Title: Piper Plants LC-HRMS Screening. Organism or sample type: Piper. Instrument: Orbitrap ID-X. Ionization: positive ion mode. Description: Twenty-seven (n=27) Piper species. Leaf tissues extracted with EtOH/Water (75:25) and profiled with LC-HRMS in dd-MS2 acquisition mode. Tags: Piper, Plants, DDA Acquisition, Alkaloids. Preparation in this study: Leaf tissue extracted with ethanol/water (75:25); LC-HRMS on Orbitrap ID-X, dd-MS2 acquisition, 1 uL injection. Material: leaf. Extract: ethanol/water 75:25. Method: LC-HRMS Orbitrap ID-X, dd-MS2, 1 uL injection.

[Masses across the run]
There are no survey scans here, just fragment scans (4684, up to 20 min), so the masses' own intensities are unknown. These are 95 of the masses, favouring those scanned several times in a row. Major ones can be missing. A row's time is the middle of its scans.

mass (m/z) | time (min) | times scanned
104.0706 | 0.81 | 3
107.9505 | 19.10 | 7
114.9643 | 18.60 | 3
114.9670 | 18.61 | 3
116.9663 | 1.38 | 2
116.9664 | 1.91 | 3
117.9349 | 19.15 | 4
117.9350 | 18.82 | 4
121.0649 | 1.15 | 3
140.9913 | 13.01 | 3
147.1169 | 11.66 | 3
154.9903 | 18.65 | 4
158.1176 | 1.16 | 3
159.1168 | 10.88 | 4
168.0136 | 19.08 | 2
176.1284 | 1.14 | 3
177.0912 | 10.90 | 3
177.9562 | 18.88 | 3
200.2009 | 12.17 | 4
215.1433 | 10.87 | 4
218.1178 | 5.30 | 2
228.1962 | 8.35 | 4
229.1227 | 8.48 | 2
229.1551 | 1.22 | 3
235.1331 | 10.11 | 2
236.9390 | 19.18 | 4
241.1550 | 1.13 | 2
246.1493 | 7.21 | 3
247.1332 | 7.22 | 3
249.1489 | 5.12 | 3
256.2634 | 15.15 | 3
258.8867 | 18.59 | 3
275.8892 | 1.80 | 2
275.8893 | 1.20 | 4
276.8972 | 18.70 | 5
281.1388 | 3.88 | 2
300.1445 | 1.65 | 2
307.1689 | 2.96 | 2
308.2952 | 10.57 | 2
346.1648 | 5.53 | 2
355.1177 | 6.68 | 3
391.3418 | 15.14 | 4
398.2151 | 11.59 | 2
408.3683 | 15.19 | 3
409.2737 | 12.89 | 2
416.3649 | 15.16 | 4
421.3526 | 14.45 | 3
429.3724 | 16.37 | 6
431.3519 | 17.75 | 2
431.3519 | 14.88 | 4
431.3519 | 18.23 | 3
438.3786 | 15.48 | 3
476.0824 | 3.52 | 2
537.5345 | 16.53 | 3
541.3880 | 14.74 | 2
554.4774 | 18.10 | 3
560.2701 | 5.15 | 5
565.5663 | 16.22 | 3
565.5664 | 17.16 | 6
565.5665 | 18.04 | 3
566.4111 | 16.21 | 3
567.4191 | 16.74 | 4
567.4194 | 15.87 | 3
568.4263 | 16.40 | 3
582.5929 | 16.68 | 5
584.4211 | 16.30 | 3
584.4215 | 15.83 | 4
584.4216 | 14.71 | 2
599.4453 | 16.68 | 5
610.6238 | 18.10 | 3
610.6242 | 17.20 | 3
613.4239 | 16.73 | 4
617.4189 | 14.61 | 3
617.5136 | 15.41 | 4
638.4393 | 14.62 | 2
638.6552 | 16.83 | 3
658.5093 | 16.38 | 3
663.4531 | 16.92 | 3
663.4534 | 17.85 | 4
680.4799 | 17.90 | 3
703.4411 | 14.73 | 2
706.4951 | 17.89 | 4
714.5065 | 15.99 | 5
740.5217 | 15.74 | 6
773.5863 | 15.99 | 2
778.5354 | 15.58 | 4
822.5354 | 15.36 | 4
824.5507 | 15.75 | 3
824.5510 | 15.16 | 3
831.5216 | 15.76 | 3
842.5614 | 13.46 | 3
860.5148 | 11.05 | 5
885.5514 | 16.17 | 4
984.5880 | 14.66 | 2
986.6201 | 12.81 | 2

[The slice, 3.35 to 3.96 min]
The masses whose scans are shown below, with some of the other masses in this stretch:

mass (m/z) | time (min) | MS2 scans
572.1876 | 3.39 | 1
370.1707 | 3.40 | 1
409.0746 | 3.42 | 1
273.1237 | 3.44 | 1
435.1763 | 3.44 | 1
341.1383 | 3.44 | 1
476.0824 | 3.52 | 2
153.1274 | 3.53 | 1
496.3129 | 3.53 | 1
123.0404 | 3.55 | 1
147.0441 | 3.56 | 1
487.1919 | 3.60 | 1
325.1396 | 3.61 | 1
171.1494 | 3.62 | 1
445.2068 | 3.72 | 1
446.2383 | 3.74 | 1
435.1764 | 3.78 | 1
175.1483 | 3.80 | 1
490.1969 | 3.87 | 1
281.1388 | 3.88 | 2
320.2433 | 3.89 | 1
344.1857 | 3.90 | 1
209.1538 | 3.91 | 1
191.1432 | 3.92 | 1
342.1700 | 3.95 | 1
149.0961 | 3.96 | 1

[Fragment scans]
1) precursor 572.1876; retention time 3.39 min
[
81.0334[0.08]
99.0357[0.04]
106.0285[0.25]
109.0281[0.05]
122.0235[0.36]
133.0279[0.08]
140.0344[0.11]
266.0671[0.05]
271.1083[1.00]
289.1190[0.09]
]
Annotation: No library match. Formula candidates: C23H36NNaO12P+ 0.11. Low-mass fragments fit 140.0344 C6H6NO3+, 81.0334 C5H5O+.

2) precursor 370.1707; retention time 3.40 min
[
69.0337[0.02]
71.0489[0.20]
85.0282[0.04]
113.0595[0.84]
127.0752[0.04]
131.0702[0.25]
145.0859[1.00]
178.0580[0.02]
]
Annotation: Ion C14H28NO10+, likely [M+NH4]+ of C14H24O10; structure open. Class: Fatty Acyls.
Fragment ions:
  m/z 145.0859 C7H13O3+
  m/z 131.0702 C6H11O3+
  m/z 113.0595 C6H9O2+
  m/z 85.0282 C4H5O2+
  m/z 71.0489 C4H7O+

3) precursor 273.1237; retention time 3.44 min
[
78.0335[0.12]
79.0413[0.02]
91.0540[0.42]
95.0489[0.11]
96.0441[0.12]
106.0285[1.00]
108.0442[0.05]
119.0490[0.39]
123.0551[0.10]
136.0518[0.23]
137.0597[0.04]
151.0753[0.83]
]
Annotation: Ion formula C15H17N2O3+; adduct and structure open.
Fragment ions:
  m/z 151.0753 C9H11O2+ loss of C6H6N2O
  m/z 137.0597 C8H9O2+ loss of C7H8N2O
  m/z 136.0518 C8H8O2+•
  m/z 123.0551 C6H7N2O+ loss of C9H10O2
  m/z 119.0490 C8H7O+ loss of C7H10N2O2
  m/z 108.0442 C6H6NO+ loss of C9H11NO2
  m/z 106.0285 C6H4NO+ loss of C9H13NO2
  m/z 96.0441 C5H6NO+ loss of C10H11NO2
  m/z 95.0489 C6H7O+ loss of C9H10N2O2
  m/z 91.0540 C7H7+ loss of C8H10N2O3
  m/z 78.0335 C5H4N+ loss of C10H13NO3

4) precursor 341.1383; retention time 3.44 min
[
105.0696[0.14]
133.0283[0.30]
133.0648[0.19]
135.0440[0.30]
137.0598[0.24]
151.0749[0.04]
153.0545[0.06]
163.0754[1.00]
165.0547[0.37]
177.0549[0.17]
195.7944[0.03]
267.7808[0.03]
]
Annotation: Ion formula C20H21O5+; adduct and structure open.
Fragment ions:
  m/z 177.0549 C10H9O3+ loss of C10H12O2
  m/z 165.0547 C9H9O3+ loss of C11H12O2
  m/z 163.0754 C10H11O2+ loss of C10H10O3
  m/z 153.0545 C8H9O3+ loss of C12H12O2
  m/z 137.0598 C8H9O2+
  m/z 135.0440 C8H7O2+
  m/z 133.0648 C9H9O+
  m/z 133.0283 C8H5O2+
  m/z 105.0696 C8H9+

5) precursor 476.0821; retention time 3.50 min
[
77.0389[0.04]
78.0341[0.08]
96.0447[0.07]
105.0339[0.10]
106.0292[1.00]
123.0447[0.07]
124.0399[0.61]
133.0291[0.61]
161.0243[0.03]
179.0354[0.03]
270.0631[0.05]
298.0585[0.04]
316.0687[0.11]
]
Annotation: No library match. No formula scored well. Low-mass fragments fit 96.0447 C5H6NO+, 78.0341 C5H4N+.

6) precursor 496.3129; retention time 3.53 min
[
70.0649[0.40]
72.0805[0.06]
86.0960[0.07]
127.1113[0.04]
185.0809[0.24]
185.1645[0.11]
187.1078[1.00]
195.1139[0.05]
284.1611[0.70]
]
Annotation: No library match. No formula scored well. Low-mass fragments fit 86.0960 C5H12N+, 72.0805 C4H10N+, 70.0649 C4H8N+.

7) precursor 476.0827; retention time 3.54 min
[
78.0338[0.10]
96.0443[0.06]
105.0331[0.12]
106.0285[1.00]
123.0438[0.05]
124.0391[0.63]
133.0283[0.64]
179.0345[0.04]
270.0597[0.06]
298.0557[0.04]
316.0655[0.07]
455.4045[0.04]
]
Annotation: Level 4: C21H18NO12+.
Fragment ions:
  m/z 298.0557 C12H12NO8+ loss of C9H6O4
  m/z 270.0597 C11H12NO7+
  m/z 179.0345 C9H7O4+
  m/z 133.0283 C8H5O2+
  m/z 123.0438 C7H7O2+
  m/z 105.0331 C7H5O+

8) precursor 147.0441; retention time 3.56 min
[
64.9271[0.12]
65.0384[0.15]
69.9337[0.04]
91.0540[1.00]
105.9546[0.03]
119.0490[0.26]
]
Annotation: Ion formula C9H7O2+; adduct and structure open.
Fragment ions:
  m/z 119.0490 C8H7O+ loss of CO
  m/z 91.0540 C7H7+ loss of C2O2
  m/z 65.0384 C5H5+ loss of C4H2O2

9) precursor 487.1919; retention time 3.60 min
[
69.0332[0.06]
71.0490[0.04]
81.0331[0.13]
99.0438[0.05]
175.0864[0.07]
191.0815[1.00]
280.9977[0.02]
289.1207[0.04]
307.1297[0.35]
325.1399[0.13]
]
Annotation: Ion formula C21H31N2O11+; adduct and structure open.
Fragment ions:
  m/z 325.1399 C15H21N2O6+ loss of C6H10O5
  m/z 191.0815 C10H11N2O2+
  m/z 175.0864 C10H11N2O+
  m/z 99.0438 C5H7O2+
  m/z 81.0331 C5H5O+
  m/z 69.0332 C4H5O+

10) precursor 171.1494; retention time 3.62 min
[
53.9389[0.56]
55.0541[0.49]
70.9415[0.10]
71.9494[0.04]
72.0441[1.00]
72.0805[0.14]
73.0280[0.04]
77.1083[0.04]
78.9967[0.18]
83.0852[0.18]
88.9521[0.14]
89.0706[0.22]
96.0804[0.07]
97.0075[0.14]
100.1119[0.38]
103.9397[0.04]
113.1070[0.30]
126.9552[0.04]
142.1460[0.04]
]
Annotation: Ion C9H19N2O+, likely [M+H]+ of C9H18N2O; structure open.
Structure candidates for C9H18N2O [M+H]+, most likely first:
  3-Cyclohexyl-1,1-dimethylurea, CN(C)C(=O)NC1CCCCC1 0.36
  not listed 0.64
Fragment ions:
  m/z 113.1070 C6H13N2+ loss of C3H6O
  m/z 100.1119 C6H14N+ loss of C3H5NO
  m/z 96.0804 C6H10N+ loss of C3H9NO
  m/z 89.0706 C3H9N2O+ loss of C6H10
  m/z 83.0852 C6H11+ loss of C3H8N2O
  m/z 72.0805 C4H10N+ loss of C5H9NO
  m/z 72.0441 C3H6NO+ loss of C6H13N
  m/z 55.0541 C4H7+ loss of C5H12N2O

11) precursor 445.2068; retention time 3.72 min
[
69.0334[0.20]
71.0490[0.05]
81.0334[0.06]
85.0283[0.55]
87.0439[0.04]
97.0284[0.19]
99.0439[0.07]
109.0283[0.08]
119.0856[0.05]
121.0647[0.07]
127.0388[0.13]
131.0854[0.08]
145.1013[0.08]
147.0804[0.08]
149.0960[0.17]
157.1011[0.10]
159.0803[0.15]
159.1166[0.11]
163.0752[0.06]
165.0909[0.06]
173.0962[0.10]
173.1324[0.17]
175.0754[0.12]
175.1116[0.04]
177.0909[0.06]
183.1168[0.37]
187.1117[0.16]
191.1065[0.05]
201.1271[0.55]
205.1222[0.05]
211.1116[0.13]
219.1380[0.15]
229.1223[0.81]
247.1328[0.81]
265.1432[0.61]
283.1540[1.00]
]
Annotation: Ion C21H33O10+, likely [M+H]+ of C21H32O10; structure open.
Fragment ions:
  m/z 283.1540 C15H23O5+ loss of C6H10O5
  m/z 265.1432 C15H21O4+ loss of C6H12O6
  m/z 247.1328 C15H19O3+ loss of C6H14O7
  m/z 229.1223 C15H17O2+
  m/z 219.1380 C14H19O2+
  m/z 211.1116 C15H15O+
  m/z 205.1222 C13H17O2+
  m/z 201.1271 C14H17O+
  m/z 191.1065 C12H15O2+
  m/z 187.1117 C13H15O+
  m/z 183.1168 C14H15+
  m/z 177.0909 C11H13O2+
  m/z 175.1116 C12H15O+
  m/z 175.0754 C11H11O2+
  m/z 173.1324 C13H17+
  m/z 173.0962 C12H13O+
  m/z 165.0909 C10H13O2+
  m/z 163.0752 C10H11O2+
  m/z 159.1166 C12H15+
  m/z 159.0803 C11H11O+
  m/z 157.1011 C12H13+
  m/z 149.0960 C10H13O+
  m/z 147.0804 C10H11O+
  m/z 145.1013 C11H13+
  m/z 131.0854 C10H11+
  m/z 127.0388 C6H7O3+
  m/z 121.0647 C8H9O+
  m/z 119.0856 C9H11+
  m/z 109.0283 C6H5O2+
  m/z 99.0439 C5H7O2+
  m/z 97.0284 C5H5O2+
  m/z 87.0439 C4H7O2+
  m/z 85.0283 C4H5O2+
  m/z 81.0334 C5H5O+
  m/z 71.0490 C4H7O+
  m/z 69.0334 C4H5O+

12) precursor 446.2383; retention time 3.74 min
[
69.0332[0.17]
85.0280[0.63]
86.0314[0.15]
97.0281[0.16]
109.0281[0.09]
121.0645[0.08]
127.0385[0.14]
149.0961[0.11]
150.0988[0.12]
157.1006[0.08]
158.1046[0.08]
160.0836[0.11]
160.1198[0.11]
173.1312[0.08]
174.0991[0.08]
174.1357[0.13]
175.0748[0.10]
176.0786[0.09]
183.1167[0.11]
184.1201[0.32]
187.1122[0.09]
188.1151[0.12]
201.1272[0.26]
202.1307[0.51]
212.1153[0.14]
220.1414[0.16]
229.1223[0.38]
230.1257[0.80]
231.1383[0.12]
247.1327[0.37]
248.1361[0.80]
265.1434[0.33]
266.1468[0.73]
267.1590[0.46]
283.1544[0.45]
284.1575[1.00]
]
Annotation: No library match. No formula scored well. Low-mass fragments fit 157.1006 C12H13+, 149.0961 C10H13O+, 127.0385 C6H7O3+, 121.0645 C8H9O+, 109.0281 C6H5O2+, 97.0281 C5H5O2+, 85.0280 C4H5O2+, 69.0332 C4H5O+.

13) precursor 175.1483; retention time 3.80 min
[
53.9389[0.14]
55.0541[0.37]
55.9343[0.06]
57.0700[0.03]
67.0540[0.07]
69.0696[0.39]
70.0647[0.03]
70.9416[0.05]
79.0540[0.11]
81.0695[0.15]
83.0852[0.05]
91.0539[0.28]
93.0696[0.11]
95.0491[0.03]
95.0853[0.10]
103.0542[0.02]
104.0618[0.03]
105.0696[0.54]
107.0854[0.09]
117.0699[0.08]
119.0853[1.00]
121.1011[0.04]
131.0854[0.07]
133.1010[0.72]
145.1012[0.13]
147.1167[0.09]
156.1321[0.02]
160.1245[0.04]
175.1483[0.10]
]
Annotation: Ion formula C13H19+; adduct and structure open.
Structure candidates for C13H20O [M+H-H2O]+, most likely first:
  2,5,5-trimethyl-1,3,6,7-tetrahydronaphthalen-2-ol, CC1(O)CC=C2C(=CCCC2(C)C)C1 0.12
  CC1=CC2=CC(O)CC(C)(C)C2CC1 (in silico) 0.03
  not listed 0.85
Fragment ions:
  m/z 175.1483 C13H19+ (precursor)
  m/z 147.1167 C11H15+ loss of C2H4
  m/z 145.1012 C11H13+ loss of C2H6
  m/z 133.1010 C10H13+ loss of C3H6
  m/z 131.0854 C10H11+ loss of C3H8
  m/z 121.1011 C9H13+ loss of C4H6
  m/z 119.0853 C9H11+ loss of C4H8
  m/z 117.0699 C9H9+ loss of C4H10
  m/z 107.0854 C8H11+ loss of C5H8
  m/z 105.0696 C8H9+ loss of C5H10
  m/z 95.0853 C7H11+ loss of C6H8
  m/z 93.0696 C7H9+ loss of C6H10
  m/z 91.0539 C7H7+ loss of C6H12
  m/z 83.0852 C6H11+ loss of C7H8
  m/z 81.0695 C6H9+ loss of C7H10
  m/z 79.0540 C6H7+ loss of C7H12
  m/z 69.0696 C5H9+ loss of C8H10
  m/z 67.0540 C5H7+ loss of C8H12
  m/z 55.0541 C4H7+ loss of C9H12

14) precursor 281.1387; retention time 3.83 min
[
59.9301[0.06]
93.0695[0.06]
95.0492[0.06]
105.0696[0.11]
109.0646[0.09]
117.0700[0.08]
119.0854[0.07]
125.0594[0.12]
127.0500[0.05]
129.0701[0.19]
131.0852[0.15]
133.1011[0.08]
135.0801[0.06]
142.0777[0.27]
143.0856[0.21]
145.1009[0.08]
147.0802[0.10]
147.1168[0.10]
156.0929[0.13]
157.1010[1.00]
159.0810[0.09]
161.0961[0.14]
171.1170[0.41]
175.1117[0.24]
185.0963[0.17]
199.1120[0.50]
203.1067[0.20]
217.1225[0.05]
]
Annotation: Ion formula C15H21O5+; adduct and structure open. Class: Prenol lipids.
Fragment ions:
  m/z 217.1225 C14H17O2+ loss of CH2O2 + H2O
  m/z 203.1067 C13H15O2+ loss of C2H6O3
  m/z 199.1120 C14H15O+
  m/z 185.0963 C13H13O+
  m/z 175.1117 C12H15O+ loss of C3H6O4
  m/z 171.1170 C13H15+ loss of C2H6O5
  m/z 161.0961 C11H13O+ loss of C4H8O4
  m/z 159.0810 C11H11O+ loss of C4H10O4
  m/z 157.1010 C12H13+ loss of C3H8O5
  m/z 156.0929 C12H12+•
  m/z 147.1168 C11H15+ loss of C4H6O5
  m/z 147.0802 C10H11O+ loss of C5H10O4
  m/z 145.1009 C11H13+ loss of C4H8O5
  m/z 143.0856 C11H11+ loss of C4H10O5
  m/z 142.0777 C11H10+•
  m/z 135.0801 C9H11O+ loss of C6H10O4
  m/z 133.1011 C10H13+ loss of C5H8O5
  m/z 131.0852 C10H11+ loss of C5H10O5
  m/z 129.0701 C10H9+ loss of C5H12O5
  m/z 125.0594 C7H9O2+ loss of C8H12O3
  m/z 119.0854 C9H11+ loss of C6H10O5
  m/z 117.0700 C9H9+ loss of C6H12O5
  m/z 109.0646 C7H9O+ loss of C8H12O4
  m/z 105.0696 C8H9+ loss of C7H12O5
  m/z 95.0492 C6H7O+ loss of C9H14O4
  m/z 93.0695 C7H9+ loss of C8H12O5

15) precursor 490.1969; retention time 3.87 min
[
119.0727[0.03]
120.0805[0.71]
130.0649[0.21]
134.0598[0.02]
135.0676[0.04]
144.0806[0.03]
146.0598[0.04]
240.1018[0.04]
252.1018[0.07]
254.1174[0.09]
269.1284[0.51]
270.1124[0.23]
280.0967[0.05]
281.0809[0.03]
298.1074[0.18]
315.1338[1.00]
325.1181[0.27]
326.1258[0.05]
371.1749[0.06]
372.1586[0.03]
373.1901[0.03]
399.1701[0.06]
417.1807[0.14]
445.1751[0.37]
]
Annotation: Ion C27H28N3O6+, likely [M+H]+ of C27H27N3O6; structure open.
Fragment ions:
  m/z 445.1751 C26H25N2O5+ loss of CH3NO
  m/z 417.1807 C25H25N2O4+ loss of C2H3NO2
  m/z 399.1701 C25H23N2O3+ loss of C2H5NO3
  m/z 371.1749 C24H23N2O2+ loss of C3H5NO4
  m/z 325.1181 C18H17N2O4+ loss of C9H11NO2
  m/z 315.1338 C17H19N2O4+ loss of C10H9NO2
  m/z 298.1074 C17H16NO4+ loss of C10H12N2O2
  m/z 280.0967 C17H14NO3+
  m/z 270.1124 C16H16NO3+
  m/z 269.1284 C16H17N2O2+
  m/z 254.1174 C16H16NO2+
  m/z 252.1018 C16H14NO2+
  m/z 130.0649 C9H8N+
  m/z 120.0805 C8H10N+

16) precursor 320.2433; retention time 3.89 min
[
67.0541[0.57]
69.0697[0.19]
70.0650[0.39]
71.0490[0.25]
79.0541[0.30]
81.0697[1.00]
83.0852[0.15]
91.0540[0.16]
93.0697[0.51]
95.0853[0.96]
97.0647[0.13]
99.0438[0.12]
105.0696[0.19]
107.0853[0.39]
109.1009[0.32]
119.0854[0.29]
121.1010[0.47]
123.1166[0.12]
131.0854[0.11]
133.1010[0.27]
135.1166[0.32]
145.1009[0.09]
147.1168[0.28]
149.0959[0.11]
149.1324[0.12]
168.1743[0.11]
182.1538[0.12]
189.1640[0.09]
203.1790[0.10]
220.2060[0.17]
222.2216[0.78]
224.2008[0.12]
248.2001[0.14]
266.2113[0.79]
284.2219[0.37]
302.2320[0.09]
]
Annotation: Ion formula C16H34NO5+; adduct and structure open.
Fragment ions:
  m/z 302.2320 C16H32NO4+ loss of H2O
  m/z 284.2219 C16H30NO3+ loss of 2 H2O
  m/z 266.2113 C16H28NO2+ loss of 3 H2O
  m/z 248.2001 C16H26NO+
  m/z 224.2008 C14H26NO+
  m/z 222.2216 C15H28N+
  m/z 220.2060 C15H26N+
  m/z 203.1790 C15H23+
  m/z 189.1640 C14H21+
  m/z 168.1743 C11H22N+ loss of C5H12O5
  m/z 149.1324 C11H17+
  m/z 149.0959 C10H13O+
  m/z 147.1168 C11H15+
  m/z 145.1009 C11H13+
  m/z 135.1166 C10H15+
  m/z 133.1010 C10H13+
  m/z 131.0854 C10H11+
  m/z 123.1166 C9H15+
  m/z 121.1010 C9H13+
  m/z 119.0854 C9H11+
  m/z 109.1009 C8H13+
  m/z 107.0853 C8H11+
  m/z 105.0696 C8H9+
  m/z 99.0438 C5H7O2+
  m/z 97.0647 C6H9O+
  m/z 95.0853 C7H11+
  m/z 93.0697 C7H9+
  m/z 91.0540 C7H7+
  m/z 83.0852 C6H11+
  m/z 81.0697 C6H9+
  m/z 79.0541 C6H7+
  m/z 71.0490 C4H7O+
  m/z 70.0650 C4H8N+
  m/z 69.0697 C5H9+
  m/z 67.0541 C5H7+

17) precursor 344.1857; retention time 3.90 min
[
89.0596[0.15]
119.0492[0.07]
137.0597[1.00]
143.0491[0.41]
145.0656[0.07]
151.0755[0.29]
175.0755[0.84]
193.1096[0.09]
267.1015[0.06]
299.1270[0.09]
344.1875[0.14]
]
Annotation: Ion formula C20H26NO4+; adduct and structure open. Class: Isoquinolines and derivatives.
Fragment ions:
  m/z 344.1875 C20H26NO4+ (precursor)
  m/z 299.1270 C18H19O4+ loss of C2H7N
  m/z 267.1015 C17H15O3+
  m/z 175.0755 C11H11O2+ loss of C9H15NO2
  m/z 151.0755 C9H11O2+ loss of C11H15NO2
  m/z 143.0491 C10H7O+
  m/z 137.0597 C8H9O2+
  m/z 119.0492 C8H7O+

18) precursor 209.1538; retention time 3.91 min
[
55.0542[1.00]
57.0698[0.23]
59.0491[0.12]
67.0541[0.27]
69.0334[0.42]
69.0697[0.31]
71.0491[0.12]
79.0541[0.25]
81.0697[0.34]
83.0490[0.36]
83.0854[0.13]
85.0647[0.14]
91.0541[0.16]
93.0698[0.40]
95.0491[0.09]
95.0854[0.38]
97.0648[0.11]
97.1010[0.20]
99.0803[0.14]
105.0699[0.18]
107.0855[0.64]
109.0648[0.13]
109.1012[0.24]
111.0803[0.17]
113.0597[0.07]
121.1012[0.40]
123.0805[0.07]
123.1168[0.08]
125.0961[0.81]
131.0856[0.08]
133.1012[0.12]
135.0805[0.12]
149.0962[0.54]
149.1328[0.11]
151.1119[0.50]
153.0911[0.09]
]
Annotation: Ion formula C13H21O2+; adduct and structure open.
Structure candidates for C13H20O2 [M+H]+, most likely first:
  CC(=O)C=CC12OC1(C)CCCC2(C)C 0.19
  Theaspirone, CC1=CC(=O)CC(C)(C)C12CCC(C)O2 0.03
  not listed 0.78
Fragment ions:
  m/z 153.0911 C9H13O2+ loss of C4H8
  m/z 151.1119 C10H15O+ loss of C3H6O
  m/z 149.1328 C11H17+ loss of C2H4O2
  m/z 149.0962 C10H13O+ loss of C3H8O
  m/z 135.0805 C9H11O+ loss of C4H10O
  m/z 133.1012 C10H13+ loss of C3H8O2
  m/z 131.0856 C10H11+
  m/z 125.0961 C8H13O+ loss of C5H8O
  m/z 123.1168 C9H15+ loss of C4H6O2
  m/z 123.0805 C8H11O+ loss of C5H10O
  m/z 121.1012 C9H13+ loss of C4H8O2
  m/z 113.0597 C6H9O2+ loss of C7H12
  m/z 111.0803 C7H11O+ loss of C6H10O
  m/z 109.1012 C8H13+ loss of C5H8O2
  m/z 109.0648 C7H9O+ loss of C6H12O
  m/z 107.0855 C8H11+ loss of C5H10O2
  m/z 105.0699 C8H9+ loss of C5H12O2
  m/z 99.0803 C6H11O+ loss of C7H10O
  m/z 97.1010 C7H13+ loss of C6H8O2
  m/z 97.0648 C6H9O+ loss of C7H12O
  m/z 95.0854 C7H11+ loss of C6H10O2
  m/z 95.0491 C6H7O+ loss of C7H14O
  m/z 93.0698 C7H9+ loss of C6H12O2
  m/z 91.0541 C7H7+ loss of C6H14O2
  m/z 85.0647 C5H9O+ loss of C8H12O
  m/z 83.0854 C6H11+ loss of C7H10O2
  m/z 83.0490 C5H7O+ loss of C8H14O
  m/z 81.0697 C6H9+ loss of C7H12O2
  m/z 79.0541 C6H7+ loss of C7H14O2
  m/z 71.0491 C4H7O+ loss of C9H14O
  m/z 69.0697 C5H9+ loss of C8H12O2
  m/z 69.0334 C4H5O+ loss of C9H16O
  m/z 67.0541 C5H7+ loss of C8H14O2
  m/z 59.0491 C3H7O+ loss of C10H14O
  m/z 57.0698 C4H9+ loss of C9H12O2
  m/z 55.0542 C4H7+ loss of C9H14O2

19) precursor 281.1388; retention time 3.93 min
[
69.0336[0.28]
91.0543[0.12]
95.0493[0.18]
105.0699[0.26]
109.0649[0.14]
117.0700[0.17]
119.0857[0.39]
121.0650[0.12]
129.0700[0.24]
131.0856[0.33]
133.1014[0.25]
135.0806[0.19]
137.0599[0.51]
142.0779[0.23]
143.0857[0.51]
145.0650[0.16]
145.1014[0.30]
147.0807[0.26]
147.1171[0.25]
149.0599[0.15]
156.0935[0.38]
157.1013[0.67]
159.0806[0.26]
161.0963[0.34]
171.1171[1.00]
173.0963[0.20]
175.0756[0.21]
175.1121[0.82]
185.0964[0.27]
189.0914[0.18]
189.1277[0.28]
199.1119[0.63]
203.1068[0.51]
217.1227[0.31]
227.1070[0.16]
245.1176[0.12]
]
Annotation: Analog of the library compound (CC1C(=O)OC2C3=C(CO)C(=O)C=CC3(C)CCC12); mass difference +18.0106, +H2O. 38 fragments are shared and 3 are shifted. Ion formula C15H21O5+. The formula is firmer than the structure.
Fragment ions:
  m/z 245.1176 C15H17O3+ loss of 2 H2O
  m/z 227.1070 C15H15O2+ loss of 3 H2O
  m/z 217.1227 C14H17O2+ loss of CH2O2 + H2O
  m/z 203.1068 C13H15O2+ loss of C2H6O3
  m/z 199.1119 C14H15O+
  m/z 189.1277 C13H17O+ loss of C2H4O4
  m/z 189.0914 C12H13O2+ loss of C3H8O3
  m/z 185.0964 C13H13O+
  m/z 175.1121 C12H15O+ loss of C3H6O4
  m/z 175.0756 C11H11O2+ loss of C4H10O3
  m/z 173.0963 C12H13O+ loss of C3H8O4
  m/z 171.1171 C13H15+ loss of C2H6O5
  m/z 161.0963 C11H13O+ loss of C4H8O4
  m/z 159.0806 C11H11O+ loss of C4H10O4
  m/z 157.1013 C12H13+ loss of C3H8O5
  m/z 156.0935 C12H12+•
  m/z 149.0599 C9H9O2+ loss of C6H12O3
  m/z 147.1171 C11H15+ loss of C4H6O5
  m/z 147.0807 C10H11O+ loss of C5H10O4
  m/z 145.1014 C11H13+ loss of C4H8O5
  m/z 145.0650 C10H9O+ loss of C5H12O4
  m/z 143.0857 C11H11+ loss of C4H10O5
  m/z 137.0599 C8H9O2+ loss of C7H12O3
  m/z 135.0806 C9H11O+ loss of C6H10O4
  m/z 133.1014 C10H13+ loss of C5H8O5
  m/z 131.0856 C10H11+ loss of C5H10O5
  m/z 129.0700 C10H9+ loss of C5H12O5
  m/z 121.0650 C8H9O+ loss of C7H12O4
  m/z 119.0857 C9H11+ loss of C6H10O5
  m/z 109.0649 C7H9O+ loss of C8H12O4
  m/z 105.0699 C8H9+ loss of C7H12O5
  m/z 95.0493 C6H7O+ loss of C9H14O4
  m/z 91.0543 C7H7+ loss of C8H14O5
  m/z 69.0336 C4H5O+

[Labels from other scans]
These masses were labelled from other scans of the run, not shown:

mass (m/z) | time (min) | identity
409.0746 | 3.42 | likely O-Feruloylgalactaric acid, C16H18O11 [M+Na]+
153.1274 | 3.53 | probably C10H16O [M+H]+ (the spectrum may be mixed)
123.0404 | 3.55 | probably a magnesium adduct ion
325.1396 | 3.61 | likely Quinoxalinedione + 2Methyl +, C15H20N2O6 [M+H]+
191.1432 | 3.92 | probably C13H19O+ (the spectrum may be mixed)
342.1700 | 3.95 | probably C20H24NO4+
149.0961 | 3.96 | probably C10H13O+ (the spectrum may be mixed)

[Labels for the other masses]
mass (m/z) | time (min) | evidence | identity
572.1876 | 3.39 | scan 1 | unknown
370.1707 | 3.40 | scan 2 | probably C14H24O10 [M+NH4]+
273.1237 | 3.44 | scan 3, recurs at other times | C15H17N2O3+ (perhaps background, or a peak's tail)
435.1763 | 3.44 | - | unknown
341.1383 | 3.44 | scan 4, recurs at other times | C20H21O5+ (perhaps background, or a peak's tail)
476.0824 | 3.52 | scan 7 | C21H18NO12+
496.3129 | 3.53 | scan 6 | unknown
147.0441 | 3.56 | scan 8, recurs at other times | C9H7O2+ (perhaps background, or a peak's tail)
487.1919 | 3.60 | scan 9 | C21H31N2O11+
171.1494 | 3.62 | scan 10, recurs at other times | probably C9H18N2O [M+H]+ (perhaps background, or a peak's tail)
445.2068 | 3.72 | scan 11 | probably C21H32O10 [M+H]+
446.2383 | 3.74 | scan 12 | unknown
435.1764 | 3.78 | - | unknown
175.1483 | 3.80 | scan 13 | C13H19+
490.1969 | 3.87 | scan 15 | probably C27H27N3O6 [M+H]+
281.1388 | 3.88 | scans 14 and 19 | C15H21O5+
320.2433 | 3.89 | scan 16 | C16H34NO5+
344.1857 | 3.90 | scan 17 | C20H26NO4+
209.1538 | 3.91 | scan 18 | C13H21O2+